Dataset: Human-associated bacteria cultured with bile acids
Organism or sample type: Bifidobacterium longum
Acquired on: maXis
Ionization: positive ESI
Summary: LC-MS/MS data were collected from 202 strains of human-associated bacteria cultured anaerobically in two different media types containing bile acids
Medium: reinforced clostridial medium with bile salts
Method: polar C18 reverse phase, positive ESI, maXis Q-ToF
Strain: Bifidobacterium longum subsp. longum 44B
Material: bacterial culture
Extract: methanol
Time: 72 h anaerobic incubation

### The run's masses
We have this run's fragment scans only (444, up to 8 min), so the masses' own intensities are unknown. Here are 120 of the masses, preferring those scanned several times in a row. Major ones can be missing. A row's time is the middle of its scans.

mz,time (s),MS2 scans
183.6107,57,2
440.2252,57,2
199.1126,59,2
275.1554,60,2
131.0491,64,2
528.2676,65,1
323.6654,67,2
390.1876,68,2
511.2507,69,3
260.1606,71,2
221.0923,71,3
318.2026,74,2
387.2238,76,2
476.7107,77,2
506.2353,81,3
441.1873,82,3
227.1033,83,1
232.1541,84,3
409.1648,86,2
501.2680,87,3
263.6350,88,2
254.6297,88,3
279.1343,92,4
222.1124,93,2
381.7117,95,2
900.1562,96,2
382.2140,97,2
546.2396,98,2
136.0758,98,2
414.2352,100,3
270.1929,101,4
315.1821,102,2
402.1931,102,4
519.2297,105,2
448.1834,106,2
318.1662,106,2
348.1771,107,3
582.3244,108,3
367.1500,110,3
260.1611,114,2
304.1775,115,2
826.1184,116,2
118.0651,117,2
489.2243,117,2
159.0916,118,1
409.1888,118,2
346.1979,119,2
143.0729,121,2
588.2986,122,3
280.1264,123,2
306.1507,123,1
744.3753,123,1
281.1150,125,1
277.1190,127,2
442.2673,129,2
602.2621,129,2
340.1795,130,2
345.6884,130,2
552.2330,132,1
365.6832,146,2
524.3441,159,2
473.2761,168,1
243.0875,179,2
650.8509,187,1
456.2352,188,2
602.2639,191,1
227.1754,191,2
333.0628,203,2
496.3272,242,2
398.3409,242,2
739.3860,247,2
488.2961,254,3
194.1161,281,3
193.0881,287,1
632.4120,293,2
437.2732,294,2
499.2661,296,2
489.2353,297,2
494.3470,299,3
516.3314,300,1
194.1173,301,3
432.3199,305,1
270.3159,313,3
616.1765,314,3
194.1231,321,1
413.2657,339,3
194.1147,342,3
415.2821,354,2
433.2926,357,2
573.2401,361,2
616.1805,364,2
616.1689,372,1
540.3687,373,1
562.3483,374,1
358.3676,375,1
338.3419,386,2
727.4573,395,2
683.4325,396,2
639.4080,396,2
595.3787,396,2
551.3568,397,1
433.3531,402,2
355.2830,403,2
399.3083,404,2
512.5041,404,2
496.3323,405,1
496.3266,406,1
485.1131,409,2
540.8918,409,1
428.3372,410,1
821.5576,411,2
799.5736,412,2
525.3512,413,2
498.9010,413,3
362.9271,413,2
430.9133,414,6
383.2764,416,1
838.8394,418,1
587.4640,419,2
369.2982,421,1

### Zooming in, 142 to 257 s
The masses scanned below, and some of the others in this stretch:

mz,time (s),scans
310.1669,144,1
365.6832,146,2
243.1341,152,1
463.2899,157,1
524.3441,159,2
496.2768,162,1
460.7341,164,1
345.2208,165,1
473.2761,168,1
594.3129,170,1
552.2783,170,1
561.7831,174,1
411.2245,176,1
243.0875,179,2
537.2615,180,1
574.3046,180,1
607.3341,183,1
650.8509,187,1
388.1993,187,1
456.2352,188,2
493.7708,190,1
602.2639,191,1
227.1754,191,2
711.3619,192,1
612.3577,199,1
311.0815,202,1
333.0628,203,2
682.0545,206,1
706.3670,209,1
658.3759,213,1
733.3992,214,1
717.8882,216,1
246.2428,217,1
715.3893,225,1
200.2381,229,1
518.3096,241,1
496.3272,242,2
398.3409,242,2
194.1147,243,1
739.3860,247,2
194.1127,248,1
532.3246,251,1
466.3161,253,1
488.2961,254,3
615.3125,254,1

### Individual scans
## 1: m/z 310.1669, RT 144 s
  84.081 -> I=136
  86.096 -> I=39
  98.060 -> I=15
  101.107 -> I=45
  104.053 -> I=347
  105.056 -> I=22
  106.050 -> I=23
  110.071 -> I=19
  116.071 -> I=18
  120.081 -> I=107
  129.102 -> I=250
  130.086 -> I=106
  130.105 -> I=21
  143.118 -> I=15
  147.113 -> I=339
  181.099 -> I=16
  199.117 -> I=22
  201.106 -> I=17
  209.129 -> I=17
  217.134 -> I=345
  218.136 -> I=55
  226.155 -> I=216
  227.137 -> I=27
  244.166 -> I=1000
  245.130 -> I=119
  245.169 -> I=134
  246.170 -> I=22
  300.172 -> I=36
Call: Fragments with one fitting formula: 120.081 C8H10N+, 84.081 C5H10N+. No confident formula. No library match.

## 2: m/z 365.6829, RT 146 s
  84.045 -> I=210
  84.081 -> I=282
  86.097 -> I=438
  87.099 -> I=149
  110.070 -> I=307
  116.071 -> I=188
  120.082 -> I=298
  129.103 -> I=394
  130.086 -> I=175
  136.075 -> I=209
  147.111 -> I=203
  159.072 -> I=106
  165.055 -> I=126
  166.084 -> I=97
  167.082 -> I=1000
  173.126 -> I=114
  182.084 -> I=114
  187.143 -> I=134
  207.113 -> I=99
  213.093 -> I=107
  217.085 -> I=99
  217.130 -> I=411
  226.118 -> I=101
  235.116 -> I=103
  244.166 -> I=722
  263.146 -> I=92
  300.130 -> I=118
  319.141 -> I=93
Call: Fragments with one fitting formula: 129.103 C6H13N2O+, 120.082 C8H10N+, 86.097 C5H12N+, 84.081 C5H10N+, 84.045 C4H6NO+. No confident formula. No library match.

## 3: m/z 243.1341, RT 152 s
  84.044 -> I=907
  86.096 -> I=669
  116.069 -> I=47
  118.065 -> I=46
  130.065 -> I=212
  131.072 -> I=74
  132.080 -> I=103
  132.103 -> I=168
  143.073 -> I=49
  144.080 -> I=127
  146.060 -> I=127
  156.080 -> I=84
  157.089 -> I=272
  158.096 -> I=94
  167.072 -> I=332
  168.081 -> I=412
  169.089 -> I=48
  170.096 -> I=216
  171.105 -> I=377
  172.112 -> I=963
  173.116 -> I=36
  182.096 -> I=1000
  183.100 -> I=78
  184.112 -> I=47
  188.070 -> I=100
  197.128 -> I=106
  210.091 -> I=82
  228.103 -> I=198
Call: Losses from the precursor: CH2O2 to 197.128. The ion is C11H19N2O4+. This scan alone may not settle the call. Much of the strong signal is not assigned to this ion.

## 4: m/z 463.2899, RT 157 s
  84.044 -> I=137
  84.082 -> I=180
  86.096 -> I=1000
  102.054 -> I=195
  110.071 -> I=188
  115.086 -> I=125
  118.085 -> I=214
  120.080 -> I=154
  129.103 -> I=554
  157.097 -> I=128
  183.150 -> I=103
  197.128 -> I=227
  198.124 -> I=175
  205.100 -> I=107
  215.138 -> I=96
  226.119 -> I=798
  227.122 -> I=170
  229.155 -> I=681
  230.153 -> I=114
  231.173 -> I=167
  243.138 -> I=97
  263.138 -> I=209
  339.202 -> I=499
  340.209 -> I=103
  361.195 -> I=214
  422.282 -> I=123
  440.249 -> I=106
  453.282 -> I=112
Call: Ion formula probably C22H40N4NaO5+. Another ion of the same compound would help confirm this. Confidence 0.53.

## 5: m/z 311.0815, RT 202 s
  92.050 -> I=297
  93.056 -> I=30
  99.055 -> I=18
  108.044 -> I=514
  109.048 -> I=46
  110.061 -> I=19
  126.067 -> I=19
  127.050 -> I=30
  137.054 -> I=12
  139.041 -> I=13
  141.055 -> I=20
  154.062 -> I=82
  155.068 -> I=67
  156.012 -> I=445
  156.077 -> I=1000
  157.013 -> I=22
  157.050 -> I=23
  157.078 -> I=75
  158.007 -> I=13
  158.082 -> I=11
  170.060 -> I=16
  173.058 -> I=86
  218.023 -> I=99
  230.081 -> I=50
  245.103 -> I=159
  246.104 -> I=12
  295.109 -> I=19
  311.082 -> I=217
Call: Putatively Sulfadimethoxine (C12H14N4O4S, [M+H]+): COc1cc(NS(=O)(=O)c2ccc(N)cc2)nc(OC)n1 Ambiguous: Sulfadoxine (COc1ncnc(NS(=O)(=O)c2ccc(N)cc2)c1OC) fits too. Belongs to Benzenoids / Benzene and substituted derivatives.

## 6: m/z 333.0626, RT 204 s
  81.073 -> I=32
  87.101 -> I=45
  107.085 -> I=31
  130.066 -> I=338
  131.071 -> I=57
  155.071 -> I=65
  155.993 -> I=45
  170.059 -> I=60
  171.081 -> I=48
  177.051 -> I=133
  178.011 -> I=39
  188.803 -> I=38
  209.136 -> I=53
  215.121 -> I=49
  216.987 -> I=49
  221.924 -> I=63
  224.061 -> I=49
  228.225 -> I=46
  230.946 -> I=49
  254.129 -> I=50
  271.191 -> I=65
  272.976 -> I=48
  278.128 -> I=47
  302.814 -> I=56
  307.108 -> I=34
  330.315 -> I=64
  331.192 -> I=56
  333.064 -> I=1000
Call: Appears at about the same time as scan 5, and the two masses fit one molecule, C12H14N4O4S, as [M+H]+ there and [M+Na]+ here. The ion is then C12H14N4NaO4S+.

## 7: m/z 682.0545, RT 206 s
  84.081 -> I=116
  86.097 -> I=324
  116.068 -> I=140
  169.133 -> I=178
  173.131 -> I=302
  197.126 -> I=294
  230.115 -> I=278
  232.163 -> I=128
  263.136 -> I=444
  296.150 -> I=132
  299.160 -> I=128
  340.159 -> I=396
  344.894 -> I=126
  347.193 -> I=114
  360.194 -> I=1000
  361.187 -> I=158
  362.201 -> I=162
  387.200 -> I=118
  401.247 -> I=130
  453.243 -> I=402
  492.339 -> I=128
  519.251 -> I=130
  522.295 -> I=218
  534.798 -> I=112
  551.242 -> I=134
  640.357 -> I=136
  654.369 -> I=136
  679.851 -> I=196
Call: Fragments with one fitting formula: 86.097 C5H12N+, 84.081 C5H10N+. No confident formula. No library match.

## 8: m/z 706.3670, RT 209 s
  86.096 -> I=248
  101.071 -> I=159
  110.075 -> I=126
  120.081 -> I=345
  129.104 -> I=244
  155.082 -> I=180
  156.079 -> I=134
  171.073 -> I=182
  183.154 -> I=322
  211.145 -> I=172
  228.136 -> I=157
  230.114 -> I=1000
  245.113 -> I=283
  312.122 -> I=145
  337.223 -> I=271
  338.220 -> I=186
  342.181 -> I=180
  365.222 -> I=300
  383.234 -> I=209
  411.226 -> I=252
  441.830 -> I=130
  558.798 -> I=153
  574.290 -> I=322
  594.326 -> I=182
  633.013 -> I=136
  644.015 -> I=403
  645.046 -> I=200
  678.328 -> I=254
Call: Fragments with one fitting formula: 120.081 C8H10N+, 101.071 C4H9N2O+, 86.096 C5H12N+. No confident formula. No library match.

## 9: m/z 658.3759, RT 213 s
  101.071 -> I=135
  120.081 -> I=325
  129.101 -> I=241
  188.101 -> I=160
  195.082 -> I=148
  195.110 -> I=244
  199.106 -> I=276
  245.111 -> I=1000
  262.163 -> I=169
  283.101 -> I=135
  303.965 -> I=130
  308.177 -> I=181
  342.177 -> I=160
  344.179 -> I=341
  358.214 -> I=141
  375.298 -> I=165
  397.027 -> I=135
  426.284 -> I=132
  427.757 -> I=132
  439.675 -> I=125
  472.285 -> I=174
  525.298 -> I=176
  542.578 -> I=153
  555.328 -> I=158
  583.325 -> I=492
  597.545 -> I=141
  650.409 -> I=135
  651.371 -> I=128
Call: Fragments with one fitting formula: 120.081 C8H10N+, 101.071 C4H9N2O+. No confident formula. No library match.

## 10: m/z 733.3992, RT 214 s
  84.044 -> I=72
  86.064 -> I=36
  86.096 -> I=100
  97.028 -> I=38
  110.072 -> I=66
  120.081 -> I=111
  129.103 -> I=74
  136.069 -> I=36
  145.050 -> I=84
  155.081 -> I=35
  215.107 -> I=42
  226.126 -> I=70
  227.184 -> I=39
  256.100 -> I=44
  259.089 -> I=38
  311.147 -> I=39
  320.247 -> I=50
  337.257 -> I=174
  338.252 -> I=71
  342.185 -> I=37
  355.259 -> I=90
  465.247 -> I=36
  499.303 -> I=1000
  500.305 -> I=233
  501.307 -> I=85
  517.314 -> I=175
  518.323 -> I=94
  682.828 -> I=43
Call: Fragments with one fitting formula: 129.103 C6H13N2O+, 120.081 C8H10N+, 86.096 C5H12N+, 84.044 C4H6NO+. No confident formula. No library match.

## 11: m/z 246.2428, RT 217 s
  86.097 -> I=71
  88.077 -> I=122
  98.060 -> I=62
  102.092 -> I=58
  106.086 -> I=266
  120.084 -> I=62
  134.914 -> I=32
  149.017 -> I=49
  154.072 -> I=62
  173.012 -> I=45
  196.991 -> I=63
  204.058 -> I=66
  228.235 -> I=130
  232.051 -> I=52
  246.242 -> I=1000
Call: Ion C14H32NO2+, likely [M+H]+ of C14H31NO2; structure open.

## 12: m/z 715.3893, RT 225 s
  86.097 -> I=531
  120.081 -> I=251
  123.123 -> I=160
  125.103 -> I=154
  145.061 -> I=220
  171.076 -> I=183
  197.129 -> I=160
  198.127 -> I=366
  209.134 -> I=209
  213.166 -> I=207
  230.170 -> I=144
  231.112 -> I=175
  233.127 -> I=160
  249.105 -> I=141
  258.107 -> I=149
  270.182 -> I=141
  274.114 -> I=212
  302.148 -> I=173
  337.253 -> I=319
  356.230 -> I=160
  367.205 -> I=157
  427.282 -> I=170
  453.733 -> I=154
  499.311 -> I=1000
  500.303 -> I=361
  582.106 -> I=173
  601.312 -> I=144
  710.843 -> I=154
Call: Fragments with one fitting formula: 171.076 C7H11N2O3+, 145.061 C5H9N2O3+, 120.081 C8H10N+, 86.097 C5H12N+. No confident formula. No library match.

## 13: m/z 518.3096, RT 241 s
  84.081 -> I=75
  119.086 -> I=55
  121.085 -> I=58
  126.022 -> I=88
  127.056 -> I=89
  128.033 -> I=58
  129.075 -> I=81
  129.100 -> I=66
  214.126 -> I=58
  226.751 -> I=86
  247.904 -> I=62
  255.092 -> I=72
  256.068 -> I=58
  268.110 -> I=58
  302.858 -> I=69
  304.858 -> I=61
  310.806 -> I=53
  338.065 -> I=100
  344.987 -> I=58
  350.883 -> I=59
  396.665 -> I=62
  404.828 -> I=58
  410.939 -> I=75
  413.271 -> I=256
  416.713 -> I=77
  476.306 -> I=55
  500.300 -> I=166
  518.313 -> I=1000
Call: Losses from the precursor: H2O to 500.300. Ion formula probably C27H45NNaO7+.

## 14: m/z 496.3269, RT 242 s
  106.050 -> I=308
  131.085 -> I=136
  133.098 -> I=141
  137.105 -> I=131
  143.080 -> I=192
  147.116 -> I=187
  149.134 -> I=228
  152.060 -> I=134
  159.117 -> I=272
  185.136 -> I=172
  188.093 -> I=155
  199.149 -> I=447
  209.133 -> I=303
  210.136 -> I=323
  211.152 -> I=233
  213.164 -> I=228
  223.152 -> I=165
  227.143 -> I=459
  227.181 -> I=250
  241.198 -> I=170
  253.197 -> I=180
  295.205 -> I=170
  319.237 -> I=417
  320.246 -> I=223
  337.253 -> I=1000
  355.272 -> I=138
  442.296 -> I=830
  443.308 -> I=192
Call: Losses from the precursor: 3 H2O to 442.296. [M+H]+ of C27H45NO7; a weak lead is Ser-CA, CC(CCC(=O)NC(CO)C(=O)O)C1CCC2C3C(O)CC4CC(O)CCC4(C)C3CC(O)C12C or something close to it. Confidence 0.59. Class: Steroids and steroid derivatives.
Chance of each structure for C27H45NO7 [M+H]+: 0.21 Ser-CA, CC(CCC(=O)NC(CO)C(=O)O)C1CCC2C3C(O)CC4CC(O)CCC4(C)C3CC(O)C12C | 0.05 CC(CCC(=O)NCCC(=O)O)C1CCC2C3C(O)CC4CC(O)CC(O)C4(C)C3CC(O)C12C | 0.74 something else

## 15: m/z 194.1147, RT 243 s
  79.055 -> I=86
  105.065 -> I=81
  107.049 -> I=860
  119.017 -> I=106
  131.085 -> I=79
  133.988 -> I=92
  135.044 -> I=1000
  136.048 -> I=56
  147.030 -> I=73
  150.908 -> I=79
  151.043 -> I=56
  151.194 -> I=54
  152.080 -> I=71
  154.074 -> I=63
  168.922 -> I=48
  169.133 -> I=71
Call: No confident formula. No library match.

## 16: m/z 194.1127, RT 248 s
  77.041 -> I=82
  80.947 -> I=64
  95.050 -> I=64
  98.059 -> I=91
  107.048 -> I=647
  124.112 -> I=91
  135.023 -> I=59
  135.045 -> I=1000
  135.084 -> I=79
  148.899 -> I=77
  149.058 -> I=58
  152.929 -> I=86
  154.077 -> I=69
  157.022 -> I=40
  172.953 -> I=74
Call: No confident formula. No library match.

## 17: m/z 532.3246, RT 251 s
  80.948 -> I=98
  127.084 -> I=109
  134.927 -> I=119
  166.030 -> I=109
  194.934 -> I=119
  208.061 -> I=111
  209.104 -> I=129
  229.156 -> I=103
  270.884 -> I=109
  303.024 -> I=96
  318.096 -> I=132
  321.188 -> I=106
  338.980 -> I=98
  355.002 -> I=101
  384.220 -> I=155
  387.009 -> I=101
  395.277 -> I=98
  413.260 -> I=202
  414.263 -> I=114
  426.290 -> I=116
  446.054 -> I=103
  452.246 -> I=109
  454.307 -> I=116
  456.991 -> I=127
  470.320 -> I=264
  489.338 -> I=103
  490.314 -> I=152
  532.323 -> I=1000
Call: Losses from the precursor: C2H2O to 490.314. Ion formula probably C28H47NNaO7+.

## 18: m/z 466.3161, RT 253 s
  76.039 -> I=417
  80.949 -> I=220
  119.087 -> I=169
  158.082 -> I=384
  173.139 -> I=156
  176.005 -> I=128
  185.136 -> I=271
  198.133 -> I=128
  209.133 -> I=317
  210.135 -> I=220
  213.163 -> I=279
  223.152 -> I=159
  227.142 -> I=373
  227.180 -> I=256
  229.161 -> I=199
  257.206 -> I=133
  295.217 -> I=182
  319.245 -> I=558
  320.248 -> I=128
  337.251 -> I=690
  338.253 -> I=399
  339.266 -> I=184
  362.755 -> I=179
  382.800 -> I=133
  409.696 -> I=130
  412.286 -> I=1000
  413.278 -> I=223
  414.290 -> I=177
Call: Losses from the precursor: 3 H2O to 412.286. The ion is C26H44NO6+.

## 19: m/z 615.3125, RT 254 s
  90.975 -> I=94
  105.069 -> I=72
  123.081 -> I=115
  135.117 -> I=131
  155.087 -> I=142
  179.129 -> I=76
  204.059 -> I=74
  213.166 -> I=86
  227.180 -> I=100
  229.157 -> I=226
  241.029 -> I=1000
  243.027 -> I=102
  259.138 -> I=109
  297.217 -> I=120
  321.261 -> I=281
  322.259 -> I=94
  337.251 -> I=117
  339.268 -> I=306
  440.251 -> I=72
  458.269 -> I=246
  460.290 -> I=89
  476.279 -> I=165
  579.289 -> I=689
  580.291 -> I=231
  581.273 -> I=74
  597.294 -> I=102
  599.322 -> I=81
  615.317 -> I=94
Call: Ion C30H51N2O7S2+, likely [M+H]+ of C30H50N2O7S2; structure open. Confidence 0.85. Class: Steroids and steroid derivatives. This scan alone may not settle the call.
Chance of each structure for C30H50N2O7S2 [M+H]+: 0.19 CC(CCC(=O)NC(CSSCC(N)C(=O)O)C(=O)O)C1CCC2C3CCC4CC(O)CCC4(C)C3CC(O)C12C (in silico) | 0.81 something else

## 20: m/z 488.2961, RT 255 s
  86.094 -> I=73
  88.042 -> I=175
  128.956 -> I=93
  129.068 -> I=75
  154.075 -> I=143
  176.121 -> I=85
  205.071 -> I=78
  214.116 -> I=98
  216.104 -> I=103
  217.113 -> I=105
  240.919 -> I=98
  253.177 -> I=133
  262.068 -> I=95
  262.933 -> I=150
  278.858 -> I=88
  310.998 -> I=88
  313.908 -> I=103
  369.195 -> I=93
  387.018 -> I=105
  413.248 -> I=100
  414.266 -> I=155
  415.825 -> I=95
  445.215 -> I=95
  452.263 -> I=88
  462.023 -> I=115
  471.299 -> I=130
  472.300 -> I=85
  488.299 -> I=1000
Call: Ion formula probably C26H43NNaO6+. This scan alone may not settle the call.

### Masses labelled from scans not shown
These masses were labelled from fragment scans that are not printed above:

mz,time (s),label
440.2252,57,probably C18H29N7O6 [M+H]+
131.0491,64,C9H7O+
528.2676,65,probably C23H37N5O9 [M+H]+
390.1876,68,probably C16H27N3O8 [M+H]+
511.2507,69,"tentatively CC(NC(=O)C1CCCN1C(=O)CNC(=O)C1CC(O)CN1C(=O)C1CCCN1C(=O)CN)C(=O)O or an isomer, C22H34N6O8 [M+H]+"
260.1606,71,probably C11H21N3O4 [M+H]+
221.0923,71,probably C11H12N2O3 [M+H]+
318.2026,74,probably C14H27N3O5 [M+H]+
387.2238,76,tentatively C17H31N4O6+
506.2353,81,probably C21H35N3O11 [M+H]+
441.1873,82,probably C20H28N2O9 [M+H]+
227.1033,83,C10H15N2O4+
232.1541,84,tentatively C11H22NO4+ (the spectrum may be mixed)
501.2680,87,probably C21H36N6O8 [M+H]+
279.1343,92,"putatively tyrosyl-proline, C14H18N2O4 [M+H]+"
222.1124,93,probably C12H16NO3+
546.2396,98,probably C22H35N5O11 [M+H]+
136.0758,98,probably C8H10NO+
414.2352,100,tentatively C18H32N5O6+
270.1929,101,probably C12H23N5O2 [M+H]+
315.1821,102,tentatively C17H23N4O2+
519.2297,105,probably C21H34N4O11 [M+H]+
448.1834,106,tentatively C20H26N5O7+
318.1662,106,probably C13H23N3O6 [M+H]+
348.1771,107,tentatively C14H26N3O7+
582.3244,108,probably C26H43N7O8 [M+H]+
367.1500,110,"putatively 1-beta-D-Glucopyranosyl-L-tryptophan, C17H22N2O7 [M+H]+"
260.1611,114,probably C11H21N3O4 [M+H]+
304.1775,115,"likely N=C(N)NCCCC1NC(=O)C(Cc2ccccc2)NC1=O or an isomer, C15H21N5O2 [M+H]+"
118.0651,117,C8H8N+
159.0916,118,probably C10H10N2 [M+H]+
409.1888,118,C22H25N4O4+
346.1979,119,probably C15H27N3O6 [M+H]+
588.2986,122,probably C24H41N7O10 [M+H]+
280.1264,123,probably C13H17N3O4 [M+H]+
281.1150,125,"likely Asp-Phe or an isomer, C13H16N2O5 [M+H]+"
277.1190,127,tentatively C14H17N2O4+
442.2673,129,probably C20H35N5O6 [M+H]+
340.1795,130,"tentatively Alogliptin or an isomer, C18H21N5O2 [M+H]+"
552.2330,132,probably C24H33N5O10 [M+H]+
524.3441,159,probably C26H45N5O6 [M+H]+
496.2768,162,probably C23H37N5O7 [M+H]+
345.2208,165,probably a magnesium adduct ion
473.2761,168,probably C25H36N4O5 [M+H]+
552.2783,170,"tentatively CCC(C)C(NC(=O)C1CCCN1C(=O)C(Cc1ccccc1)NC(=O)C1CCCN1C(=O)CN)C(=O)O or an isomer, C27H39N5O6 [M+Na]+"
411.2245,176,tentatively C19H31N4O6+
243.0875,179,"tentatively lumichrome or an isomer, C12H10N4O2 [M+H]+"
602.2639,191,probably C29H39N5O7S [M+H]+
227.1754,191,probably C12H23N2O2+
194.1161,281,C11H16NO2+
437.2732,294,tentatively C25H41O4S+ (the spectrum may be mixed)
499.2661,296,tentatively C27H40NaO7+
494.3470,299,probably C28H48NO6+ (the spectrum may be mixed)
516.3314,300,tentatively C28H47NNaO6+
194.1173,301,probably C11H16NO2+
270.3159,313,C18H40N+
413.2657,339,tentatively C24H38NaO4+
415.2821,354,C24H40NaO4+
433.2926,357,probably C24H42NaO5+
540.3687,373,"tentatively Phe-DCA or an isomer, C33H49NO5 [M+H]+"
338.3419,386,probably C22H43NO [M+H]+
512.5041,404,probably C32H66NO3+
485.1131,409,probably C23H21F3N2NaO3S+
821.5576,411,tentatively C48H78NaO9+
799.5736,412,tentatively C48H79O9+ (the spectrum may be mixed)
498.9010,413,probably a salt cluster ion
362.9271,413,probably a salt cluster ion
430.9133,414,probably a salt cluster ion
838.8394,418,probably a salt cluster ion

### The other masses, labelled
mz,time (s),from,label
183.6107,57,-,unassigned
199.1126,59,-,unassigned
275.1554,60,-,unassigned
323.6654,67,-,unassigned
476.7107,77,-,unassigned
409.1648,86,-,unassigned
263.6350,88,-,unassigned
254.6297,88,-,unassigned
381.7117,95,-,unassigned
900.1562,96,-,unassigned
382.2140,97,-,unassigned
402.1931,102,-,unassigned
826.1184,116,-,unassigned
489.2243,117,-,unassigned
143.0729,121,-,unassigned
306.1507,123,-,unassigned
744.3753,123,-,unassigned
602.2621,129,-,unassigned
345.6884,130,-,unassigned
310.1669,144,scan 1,unassigned
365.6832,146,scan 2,unassigned
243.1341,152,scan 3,probably C11H19N2O4+ (the spectrum may be mixed)
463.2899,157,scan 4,tentatively C22H40N4NaO5+
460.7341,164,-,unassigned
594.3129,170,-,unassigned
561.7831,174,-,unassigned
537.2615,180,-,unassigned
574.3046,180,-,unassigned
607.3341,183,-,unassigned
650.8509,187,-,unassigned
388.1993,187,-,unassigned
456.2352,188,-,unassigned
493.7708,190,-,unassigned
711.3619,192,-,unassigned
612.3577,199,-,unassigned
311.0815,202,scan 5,"putatively Sulfadimethoxine or an isomer, C12H14N4O4S [M+H]+, often an added standard"
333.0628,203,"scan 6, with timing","probably [M+Na]+ of the molecule that gives 311.0815 (putatively Sulfadimethoxine or an isomer), often an added standard"
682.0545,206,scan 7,unassigned
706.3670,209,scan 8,unassigned
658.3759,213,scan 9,unassigned
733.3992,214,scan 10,unassigned
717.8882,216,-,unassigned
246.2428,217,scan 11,probably C14H31NO2 [M+H]+
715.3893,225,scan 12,unassigned
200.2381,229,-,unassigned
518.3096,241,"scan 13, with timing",probably [M+Na]+ of the molecule that gives 496.3272 (tentatively Ser-CA or an isomer)
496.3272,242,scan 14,"tentatively Ser-CA or an isomer, C27H45NO7 [M+H]+"
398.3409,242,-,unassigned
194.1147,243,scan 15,unassigned
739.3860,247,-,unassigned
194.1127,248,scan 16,unassigned
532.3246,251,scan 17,tentatively C28H47NNaO7+
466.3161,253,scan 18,probably C26H44NO6+
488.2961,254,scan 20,tentatively C26H43NNaO6+
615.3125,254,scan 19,probably C30H50N2O7S2 [M+H]+
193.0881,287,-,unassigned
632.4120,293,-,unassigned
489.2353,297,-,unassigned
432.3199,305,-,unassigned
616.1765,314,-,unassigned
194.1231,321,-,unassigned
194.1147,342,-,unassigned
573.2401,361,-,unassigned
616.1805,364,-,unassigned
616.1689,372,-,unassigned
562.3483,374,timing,probably [M+Na]+ of the molecule that gives 540.3687 (tentatively Phe-DCA or an isomer)
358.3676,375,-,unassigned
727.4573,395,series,"probably an ethoxylated polymer, in a series 44.026 Da apart in neutral mass"
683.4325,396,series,"probably an ethoxylated polymer, in a series 44.026 Da apart in neutral mass"
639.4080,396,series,"probably an ethoxylated polymer, in a series 44.026 Da apart in neutral mass"
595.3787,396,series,"probably an ethoxylated polymer, in a series 44.026 Da apart in neutral mass"
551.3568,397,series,"probably an ethoxylated polymer, in a series 44.026 Da apart in neutral mass"
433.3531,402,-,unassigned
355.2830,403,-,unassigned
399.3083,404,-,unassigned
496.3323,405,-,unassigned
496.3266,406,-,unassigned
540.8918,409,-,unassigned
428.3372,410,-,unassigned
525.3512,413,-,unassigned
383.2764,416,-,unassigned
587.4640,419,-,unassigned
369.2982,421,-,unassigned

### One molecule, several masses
- At 202 s, 2 masses probably come from one molecule, putatively Sulfadimethoxine or an isomer (C12H14N4O4S), often an added standard: 311.0815 [M+H]+ and 333.0628 [M+Na]+.
- At 242 s, 2 masses probably come from one molecule, tentatively Ser-CA or an isomer (C27H45NO7): 496.3272 [M+H]+ and 518.3096 [M+Na]+.
- At 373 s, 2 masses probably come from one molecule, tentatively Phe-DCA or an isomer (C33H49NO5): 540.3687 [M+H]+ and 562.3483 [M+Na]+.